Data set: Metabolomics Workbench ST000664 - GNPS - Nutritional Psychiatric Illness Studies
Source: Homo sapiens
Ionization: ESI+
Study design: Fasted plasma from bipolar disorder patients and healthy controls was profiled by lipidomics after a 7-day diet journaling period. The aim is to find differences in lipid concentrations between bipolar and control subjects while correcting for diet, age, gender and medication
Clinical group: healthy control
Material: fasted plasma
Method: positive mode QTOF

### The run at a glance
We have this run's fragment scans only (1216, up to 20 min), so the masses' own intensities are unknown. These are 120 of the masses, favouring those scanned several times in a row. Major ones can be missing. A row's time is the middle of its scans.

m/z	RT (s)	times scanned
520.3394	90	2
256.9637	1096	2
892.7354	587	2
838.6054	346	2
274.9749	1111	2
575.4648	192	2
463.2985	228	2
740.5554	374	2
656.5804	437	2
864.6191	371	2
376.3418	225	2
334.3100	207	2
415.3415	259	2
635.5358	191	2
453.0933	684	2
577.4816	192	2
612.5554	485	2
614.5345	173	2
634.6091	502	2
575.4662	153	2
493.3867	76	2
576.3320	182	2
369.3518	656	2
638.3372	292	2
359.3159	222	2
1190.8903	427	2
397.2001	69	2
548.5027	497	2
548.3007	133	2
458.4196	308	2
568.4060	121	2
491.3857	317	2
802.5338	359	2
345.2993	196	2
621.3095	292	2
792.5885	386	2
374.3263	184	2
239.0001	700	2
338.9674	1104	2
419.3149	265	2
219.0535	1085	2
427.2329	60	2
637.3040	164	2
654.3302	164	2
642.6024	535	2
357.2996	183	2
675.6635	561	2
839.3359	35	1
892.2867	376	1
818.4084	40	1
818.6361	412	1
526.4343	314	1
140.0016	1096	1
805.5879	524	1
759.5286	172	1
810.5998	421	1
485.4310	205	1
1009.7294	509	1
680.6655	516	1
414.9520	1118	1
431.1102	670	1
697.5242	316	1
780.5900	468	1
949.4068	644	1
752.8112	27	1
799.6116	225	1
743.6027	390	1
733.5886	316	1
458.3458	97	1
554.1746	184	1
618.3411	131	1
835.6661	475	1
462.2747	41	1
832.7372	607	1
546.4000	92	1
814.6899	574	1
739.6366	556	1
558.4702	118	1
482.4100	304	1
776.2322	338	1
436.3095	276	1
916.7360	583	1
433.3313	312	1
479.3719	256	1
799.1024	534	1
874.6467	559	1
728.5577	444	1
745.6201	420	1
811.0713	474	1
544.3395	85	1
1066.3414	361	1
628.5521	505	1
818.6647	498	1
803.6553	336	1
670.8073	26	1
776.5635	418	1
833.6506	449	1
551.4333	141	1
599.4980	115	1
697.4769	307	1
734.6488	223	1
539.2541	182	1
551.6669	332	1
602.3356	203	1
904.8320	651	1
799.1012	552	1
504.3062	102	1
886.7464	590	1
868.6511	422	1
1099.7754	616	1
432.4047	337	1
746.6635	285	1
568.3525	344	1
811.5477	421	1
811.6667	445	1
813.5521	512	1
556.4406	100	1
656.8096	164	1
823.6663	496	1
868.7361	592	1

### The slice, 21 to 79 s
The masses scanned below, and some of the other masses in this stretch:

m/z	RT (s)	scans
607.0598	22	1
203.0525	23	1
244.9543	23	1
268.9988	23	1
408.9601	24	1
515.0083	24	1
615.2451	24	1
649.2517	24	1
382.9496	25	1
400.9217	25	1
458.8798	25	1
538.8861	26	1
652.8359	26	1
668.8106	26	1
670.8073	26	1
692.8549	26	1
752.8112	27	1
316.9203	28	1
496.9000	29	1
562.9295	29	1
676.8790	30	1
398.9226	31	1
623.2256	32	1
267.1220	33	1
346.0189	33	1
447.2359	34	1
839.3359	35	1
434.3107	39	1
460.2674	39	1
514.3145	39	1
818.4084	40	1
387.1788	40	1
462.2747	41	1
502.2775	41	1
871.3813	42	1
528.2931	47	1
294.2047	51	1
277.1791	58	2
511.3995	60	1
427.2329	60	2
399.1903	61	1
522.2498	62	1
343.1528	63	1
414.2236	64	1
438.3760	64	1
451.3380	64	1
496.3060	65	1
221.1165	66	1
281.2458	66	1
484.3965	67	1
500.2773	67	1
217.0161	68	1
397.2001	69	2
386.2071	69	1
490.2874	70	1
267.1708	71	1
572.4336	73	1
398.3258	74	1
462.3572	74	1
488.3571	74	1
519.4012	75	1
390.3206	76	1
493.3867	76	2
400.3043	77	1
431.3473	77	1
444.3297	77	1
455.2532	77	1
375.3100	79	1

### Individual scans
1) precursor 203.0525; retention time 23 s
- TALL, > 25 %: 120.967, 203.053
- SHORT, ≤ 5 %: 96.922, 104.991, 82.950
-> Tentative composition C7H8N4NaO2+. This ion alone may not settle the call.

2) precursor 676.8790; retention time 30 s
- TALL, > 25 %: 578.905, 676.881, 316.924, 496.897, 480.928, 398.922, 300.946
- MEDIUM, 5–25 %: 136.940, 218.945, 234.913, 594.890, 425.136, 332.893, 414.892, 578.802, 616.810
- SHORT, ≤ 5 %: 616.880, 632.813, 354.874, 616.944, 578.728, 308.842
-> Reads as inorganic or metal-containing ion. Estimated probability 0.80.

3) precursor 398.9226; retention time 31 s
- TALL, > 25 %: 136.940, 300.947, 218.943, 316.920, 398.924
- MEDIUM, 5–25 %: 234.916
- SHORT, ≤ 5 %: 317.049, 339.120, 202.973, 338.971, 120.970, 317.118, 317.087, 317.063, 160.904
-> Reads as inorganic or metal-containing ion. Estimated probability 0.80.

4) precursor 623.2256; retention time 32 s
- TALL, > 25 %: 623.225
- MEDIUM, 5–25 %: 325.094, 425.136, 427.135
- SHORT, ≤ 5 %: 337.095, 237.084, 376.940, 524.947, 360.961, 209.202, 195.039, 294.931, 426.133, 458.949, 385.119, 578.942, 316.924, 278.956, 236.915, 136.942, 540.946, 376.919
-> Formula candidates: C23H40N2NaO16+, score 0.19.

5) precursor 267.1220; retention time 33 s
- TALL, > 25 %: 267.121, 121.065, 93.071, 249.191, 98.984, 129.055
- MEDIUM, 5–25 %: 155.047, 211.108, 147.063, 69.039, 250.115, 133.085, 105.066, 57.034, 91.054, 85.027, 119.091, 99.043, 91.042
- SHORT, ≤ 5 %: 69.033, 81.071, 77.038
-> Losses from the precursor: C6H10O4 to 121.065. Small ions: 91.054 C7H7+, 57.034 C3H5O+.

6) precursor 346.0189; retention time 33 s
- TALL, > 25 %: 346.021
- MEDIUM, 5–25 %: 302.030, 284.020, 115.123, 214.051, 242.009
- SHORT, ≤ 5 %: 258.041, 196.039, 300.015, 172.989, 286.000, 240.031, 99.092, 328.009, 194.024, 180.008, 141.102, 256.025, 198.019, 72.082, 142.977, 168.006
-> Reads as metal adduct ion. Estimated probability 0.65.

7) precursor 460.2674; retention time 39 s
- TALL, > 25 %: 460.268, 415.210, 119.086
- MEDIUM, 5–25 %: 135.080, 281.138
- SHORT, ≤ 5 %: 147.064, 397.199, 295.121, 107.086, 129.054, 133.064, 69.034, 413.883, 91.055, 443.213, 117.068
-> Losses from the precursor: C2H7N to 415.210. Fragments: 415.210 C24H31O6+, 119.086 C9H11+. Tentative composition C26H38NO6+. Estimated probability 0.59.

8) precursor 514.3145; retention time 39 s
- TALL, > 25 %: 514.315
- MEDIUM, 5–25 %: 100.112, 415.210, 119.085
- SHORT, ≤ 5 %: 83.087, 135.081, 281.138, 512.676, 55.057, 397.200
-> Small ions: 119.085 C9H11+, 100.112 C6H14N+. Formula candidates: C30H44NO6+, score 0.49.

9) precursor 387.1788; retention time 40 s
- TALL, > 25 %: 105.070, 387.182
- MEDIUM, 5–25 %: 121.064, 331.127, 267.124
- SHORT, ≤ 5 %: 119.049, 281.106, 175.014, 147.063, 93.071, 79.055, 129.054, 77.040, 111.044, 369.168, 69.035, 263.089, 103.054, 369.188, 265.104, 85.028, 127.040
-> Fragment formulas: 267.124 C14H19O5+, 121.064 C8H9O+, 105.070 C8H9+. C22H27O6+; most likely C22H26O6 as [M+H]+. No structure assigned. Estimated probability 0.77.
Possible structures for C22H26O6 [M+H]+ (probability): 0.51 Cc1ccc(C2OC3COC(c4ccc(C)cc4)OC3C(C(O)CO)O2)cc1; 0.05 Cc1ccc(C2OCC(C(O)C(O)C3COC(c4ccc(C)cc4)O3)O2)cc1; 0.44 not listed

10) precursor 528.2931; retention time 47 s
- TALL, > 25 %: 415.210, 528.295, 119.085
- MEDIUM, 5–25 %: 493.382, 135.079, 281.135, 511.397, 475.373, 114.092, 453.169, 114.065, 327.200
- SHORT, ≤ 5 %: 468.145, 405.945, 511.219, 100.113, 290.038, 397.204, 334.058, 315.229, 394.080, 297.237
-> Small ions: 119.085 C9H11+, 114.092 C6H12NO+, 114.065 C4H8N3O+.

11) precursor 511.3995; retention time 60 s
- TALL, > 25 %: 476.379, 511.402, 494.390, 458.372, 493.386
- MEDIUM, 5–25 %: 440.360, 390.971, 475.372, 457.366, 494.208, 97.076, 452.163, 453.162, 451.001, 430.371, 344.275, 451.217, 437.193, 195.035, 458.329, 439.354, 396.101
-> Tentative composition C30H55O6+.

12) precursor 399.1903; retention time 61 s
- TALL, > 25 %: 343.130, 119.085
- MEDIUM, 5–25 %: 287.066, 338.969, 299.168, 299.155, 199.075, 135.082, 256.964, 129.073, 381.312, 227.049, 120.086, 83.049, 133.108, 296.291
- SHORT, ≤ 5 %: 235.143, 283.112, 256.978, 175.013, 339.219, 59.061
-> Losses from the precursor: C4H8 to 343.130. Small ions: 135.082 C9H11O+, 119.085 C9H11+.

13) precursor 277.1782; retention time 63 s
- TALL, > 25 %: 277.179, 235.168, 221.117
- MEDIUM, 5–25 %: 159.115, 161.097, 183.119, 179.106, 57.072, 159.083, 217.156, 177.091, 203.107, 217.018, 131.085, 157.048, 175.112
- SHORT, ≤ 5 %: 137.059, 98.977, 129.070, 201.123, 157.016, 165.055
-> Losses from the precursor: C2H2O to 235.168, C4H8 to 221.117. C17H25O3+; most likely C17H24O3 as [M+H]+. No structure assigned. Estimated probability 0.81.
Possible structures for C17H24O3 [M+H]+ (probability): 0.08 (2,6-ditert-butyl-4-formylphenyl) acetate, CC(=O)Oc1c(C(C)(C)C)cc(C=O)cc1C(C)(C)C; 0.06 1-(3,5-ditert-butyl-4-hydroxyphenyl)propane-1,2-dione, CC(=O)C(=O)c1cc(C(C)(C)C)c(O)c(C(C)(C)C)c1; 0.86 not listed

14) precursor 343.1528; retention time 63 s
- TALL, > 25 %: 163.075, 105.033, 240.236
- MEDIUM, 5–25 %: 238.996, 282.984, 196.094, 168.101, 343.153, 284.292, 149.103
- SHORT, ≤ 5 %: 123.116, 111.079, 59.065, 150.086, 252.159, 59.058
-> Likely Di(propylene glycol) dibenzoate, CC(COCC(C)OC(=O)c1ccccc1)OC(=O)c1ccccc1 or a close isomer (C20H22O5, [M+H]+). A better scan would help confirm this. Estimated probability 0.71.
Possible structures for C20H22O5 [M+H]+ (probability): 0.30 Di(propylene glycol) dibenzoate, CC(COCC(C)OC(=O)c1ccccc1)OC(=O)c1ccccc1; 0.03 2-(2-benzoyloxypropoxy)propyl benzoate, CC(COC(=O)c1ccccc1)OCC(C)OC(=O)c1ccccc1; 0.03 3-(3-benzoyloxypropoxy)propyl benzoate, O=C(OCCCOCCCOC(=O)c1ccccc1)c1ccccc1; 0.64 not listed

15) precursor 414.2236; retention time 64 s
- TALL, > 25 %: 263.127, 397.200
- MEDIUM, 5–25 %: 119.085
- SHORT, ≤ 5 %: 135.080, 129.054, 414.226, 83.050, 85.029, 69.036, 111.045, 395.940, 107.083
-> Losses from the precursor: NH3 to 397.200. Fragments: 397.200 C24H29O5+, 263.127 C15H19O4+. C24H32NO5+; most likely C24H28O5 as [M+NH4]+. No structure assigned. Estimated probability 0.83.

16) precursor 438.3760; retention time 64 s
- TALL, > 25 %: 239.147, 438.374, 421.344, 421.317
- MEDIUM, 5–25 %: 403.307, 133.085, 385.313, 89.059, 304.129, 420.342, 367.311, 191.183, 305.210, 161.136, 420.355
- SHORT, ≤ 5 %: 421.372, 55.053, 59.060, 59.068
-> The ion is C23H52NO6+. A better scan would help confirm this.

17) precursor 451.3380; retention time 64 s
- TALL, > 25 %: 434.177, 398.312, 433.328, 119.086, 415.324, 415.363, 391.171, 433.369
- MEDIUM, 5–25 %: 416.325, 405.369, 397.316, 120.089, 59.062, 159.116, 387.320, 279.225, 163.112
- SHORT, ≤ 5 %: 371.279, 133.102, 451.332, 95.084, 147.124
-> Losses from the precursor: H2O to 433.328, HCl to 415.363. Small ions: 163.112 C11H15O+, 119.086 C9H11+.

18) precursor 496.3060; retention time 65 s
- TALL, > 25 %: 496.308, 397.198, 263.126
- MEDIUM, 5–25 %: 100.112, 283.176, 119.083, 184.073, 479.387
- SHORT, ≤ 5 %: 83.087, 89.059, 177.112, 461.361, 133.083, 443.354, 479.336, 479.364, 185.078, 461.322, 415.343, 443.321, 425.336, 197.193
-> Small ions: 100.112 C6H14N+, 89.059 C4H9O2+.

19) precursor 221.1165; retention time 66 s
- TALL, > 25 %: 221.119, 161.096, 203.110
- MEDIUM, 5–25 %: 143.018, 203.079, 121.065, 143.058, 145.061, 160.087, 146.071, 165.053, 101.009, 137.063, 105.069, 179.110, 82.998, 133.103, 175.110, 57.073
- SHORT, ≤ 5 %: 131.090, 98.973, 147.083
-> Losses from the precursor: C2H4O2 to 161.096. The ion is C13H17O3+. A better scan would help confirm this.

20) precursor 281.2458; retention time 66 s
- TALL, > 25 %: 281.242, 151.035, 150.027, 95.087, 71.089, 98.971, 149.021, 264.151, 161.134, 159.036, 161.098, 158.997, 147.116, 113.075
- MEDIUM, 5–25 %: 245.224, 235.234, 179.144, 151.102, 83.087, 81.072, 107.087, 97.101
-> The ion is C18H33O2+. A better scan would help confirm this.

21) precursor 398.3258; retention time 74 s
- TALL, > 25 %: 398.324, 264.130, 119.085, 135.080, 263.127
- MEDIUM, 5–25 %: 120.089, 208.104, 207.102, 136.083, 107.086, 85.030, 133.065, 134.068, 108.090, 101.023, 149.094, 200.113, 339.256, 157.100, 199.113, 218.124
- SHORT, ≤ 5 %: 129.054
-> Peaks explained: 207.102 C12H15O3+, 135.080 C9H11O+, 133.065 C9H9O+, 119.085 C9H11+, 107.086 C8H11+, 85.030 C4H5O2+. Tentative composition C23H44NO4+.

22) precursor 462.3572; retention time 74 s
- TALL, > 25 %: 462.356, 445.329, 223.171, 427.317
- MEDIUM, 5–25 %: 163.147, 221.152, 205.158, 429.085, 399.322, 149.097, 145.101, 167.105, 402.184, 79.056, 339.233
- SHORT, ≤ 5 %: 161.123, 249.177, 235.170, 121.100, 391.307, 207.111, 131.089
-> Tentative composition C28H48NO4+. A better scan would help confirm this.

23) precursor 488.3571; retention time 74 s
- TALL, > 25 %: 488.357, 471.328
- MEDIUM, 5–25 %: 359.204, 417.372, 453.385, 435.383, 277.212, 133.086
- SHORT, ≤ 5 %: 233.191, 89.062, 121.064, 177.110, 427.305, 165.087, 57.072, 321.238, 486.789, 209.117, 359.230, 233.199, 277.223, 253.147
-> The ion is C26H50NO7+. A better scan would help confirm this.

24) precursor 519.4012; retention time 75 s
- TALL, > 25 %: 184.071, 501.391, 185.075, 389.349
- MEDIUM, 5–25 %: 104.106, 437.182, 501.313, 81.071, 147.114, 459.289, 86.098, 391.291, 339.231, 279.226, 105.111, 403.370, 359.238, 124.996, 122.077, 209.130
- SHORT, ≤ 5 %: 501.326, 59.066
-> Losses from the precursor: H2O to 501.391. Small ions: 104.106 C5H14NO+, 81.071 C6H9+.

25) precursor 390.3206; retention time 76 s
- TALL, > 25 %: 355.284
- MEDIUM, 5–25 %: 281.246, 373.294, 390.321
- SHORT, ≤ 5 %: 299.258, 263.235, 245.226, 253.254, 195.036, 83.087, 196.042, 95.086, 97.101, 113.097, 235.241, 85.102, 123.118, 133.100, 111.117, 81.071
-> Losses from the precursor: NH3 to 373.294, H2O + NH3 to 355.284. Peaks explained: 355.284 C21H39O4+, 281.246 C18H33O2+. C21H44NO5+; most likely C21H40O5 as [M+NH4]+. No structure assigned. Estimated probability 0.99. Likely class: Glycerolipids.

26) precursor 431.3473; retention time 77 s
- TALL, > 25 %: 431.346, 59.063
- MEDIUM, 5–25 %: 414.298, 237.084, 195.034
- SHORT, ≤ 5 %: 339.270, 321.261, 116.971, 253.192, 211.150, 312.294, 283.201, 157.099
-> The ion is C23H47N2O5+. This ion alone may not settle the call.

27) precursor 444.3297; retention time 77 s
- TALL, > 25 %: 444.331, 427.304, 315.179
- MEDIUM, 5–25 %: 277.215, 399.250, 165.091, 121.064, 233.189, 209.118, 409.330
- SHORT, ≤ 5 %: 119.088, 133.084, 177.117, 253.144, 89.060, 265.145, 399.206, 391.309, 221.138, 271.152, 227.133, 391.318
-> Losses from the precursor: NH3 to 427.304. Assigned ions: 427.304 C24H43O6+, 315.179 C16H27O6+. [M+NH4]+ of C24H42O6, probably CC(C)(C)CC(C)(C)c1ccc(OCCOCCOCCOCCOCCO)cc1. Estimated probability 0.72. Likely class: Benzene and substituted derivatives.
Possible structures for C24H42O6 [M+NH4]+ (probability): 0.72 CC(C)(C)CC(C)(C)c1ccc(OCCOCCOCCOCCOCCO)cc1; 0.05 CCCCCC(C)(C)c1ccc(OCCOCCOCCOCCOCCO)cc1; 0.23 not listed

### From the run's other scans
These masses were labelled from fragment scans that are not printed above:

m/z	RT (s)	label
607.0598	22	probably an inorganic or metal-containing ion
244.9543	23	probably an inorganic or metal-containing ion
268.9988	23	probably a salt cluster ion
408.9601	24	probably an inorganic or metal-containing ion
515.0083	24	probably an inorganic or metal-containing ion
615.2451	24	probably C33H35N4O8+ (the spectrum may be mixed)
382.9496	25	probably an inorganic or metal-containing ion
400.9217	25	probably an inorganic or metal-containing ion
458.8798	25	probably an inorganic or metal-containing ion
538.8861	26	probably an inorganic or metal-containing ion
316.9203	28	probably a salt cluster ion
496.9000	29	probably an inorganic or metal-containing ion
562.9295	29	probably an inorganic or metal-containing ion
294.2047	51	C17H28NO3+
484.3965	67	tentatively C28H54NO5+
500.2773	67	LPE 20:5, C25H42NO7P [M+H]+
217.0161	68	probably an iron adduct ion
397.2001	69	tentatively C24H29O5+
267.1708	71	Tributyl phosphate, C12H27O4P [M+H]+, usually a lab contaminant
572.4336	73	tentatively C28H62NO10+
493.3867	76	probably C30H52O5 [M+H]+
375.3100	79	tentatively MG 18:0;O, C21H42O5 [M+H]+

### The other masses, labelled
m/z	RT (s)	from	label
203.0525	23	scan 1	tentatively C7H8N4NaO2+
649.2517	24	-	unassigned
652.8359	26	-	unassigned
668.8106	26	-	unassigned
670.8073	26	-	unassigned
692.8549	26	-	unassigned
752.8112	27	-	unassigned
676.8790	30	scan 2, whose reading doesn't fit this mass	unassigned
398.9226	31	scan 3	probably an inorganic or metal-containing ion
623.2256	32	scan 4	unassigned
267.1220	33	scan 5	unassigned
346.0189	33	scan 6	probably a metal adduct ion
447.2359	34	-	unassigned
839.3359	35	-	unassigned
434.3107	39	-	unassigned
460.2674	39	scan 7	tentatively C26H38NO6+
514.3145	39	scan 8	unassigned
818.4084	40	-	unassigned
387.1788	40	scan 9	probably C22H26O6 [M+H]+
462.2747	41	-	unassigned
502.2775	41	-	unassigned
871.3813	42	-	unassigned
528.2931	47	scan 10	unassigned
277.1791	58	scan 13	probably C17H24O3 [M+H]+
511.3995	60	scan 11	tentatively C30H55O6+
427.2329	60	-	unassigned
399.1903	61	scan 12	unassigned
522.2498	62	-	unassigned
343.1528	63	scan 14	likely Di(propylene glycol) dibenzoate or an isomer, C20H22O5 [M+H]+, usually a lab contaminant
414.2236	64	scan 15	probably C24H28O5 [M+NH4]+
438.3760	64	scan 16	probably C23H52NO6+
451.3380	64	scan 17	unassigned
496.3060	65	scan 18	unassigned
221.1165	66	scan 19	probably C13H17O3+
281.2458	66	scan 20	probably C18H33O2+
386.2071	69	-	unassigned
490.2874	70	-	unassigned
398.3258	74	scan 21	tentatively C23H44NO4+
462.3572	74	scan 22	tentatively C28H48NO4+
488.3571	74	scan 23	probably C26H50NO7+
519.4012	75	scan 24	unassigned
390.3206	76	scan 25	probably C21H40O5 [M+NH4]+
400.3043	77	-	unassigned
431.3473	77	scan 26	probably C23H47N2O5+
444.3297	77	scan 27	likely CC(C)(C)CC(C)(C)c1ccc(OCCOCCOCCOCCOCCO)cc1, C24H42O6 [M+NH4]+, usually a lab contaminant
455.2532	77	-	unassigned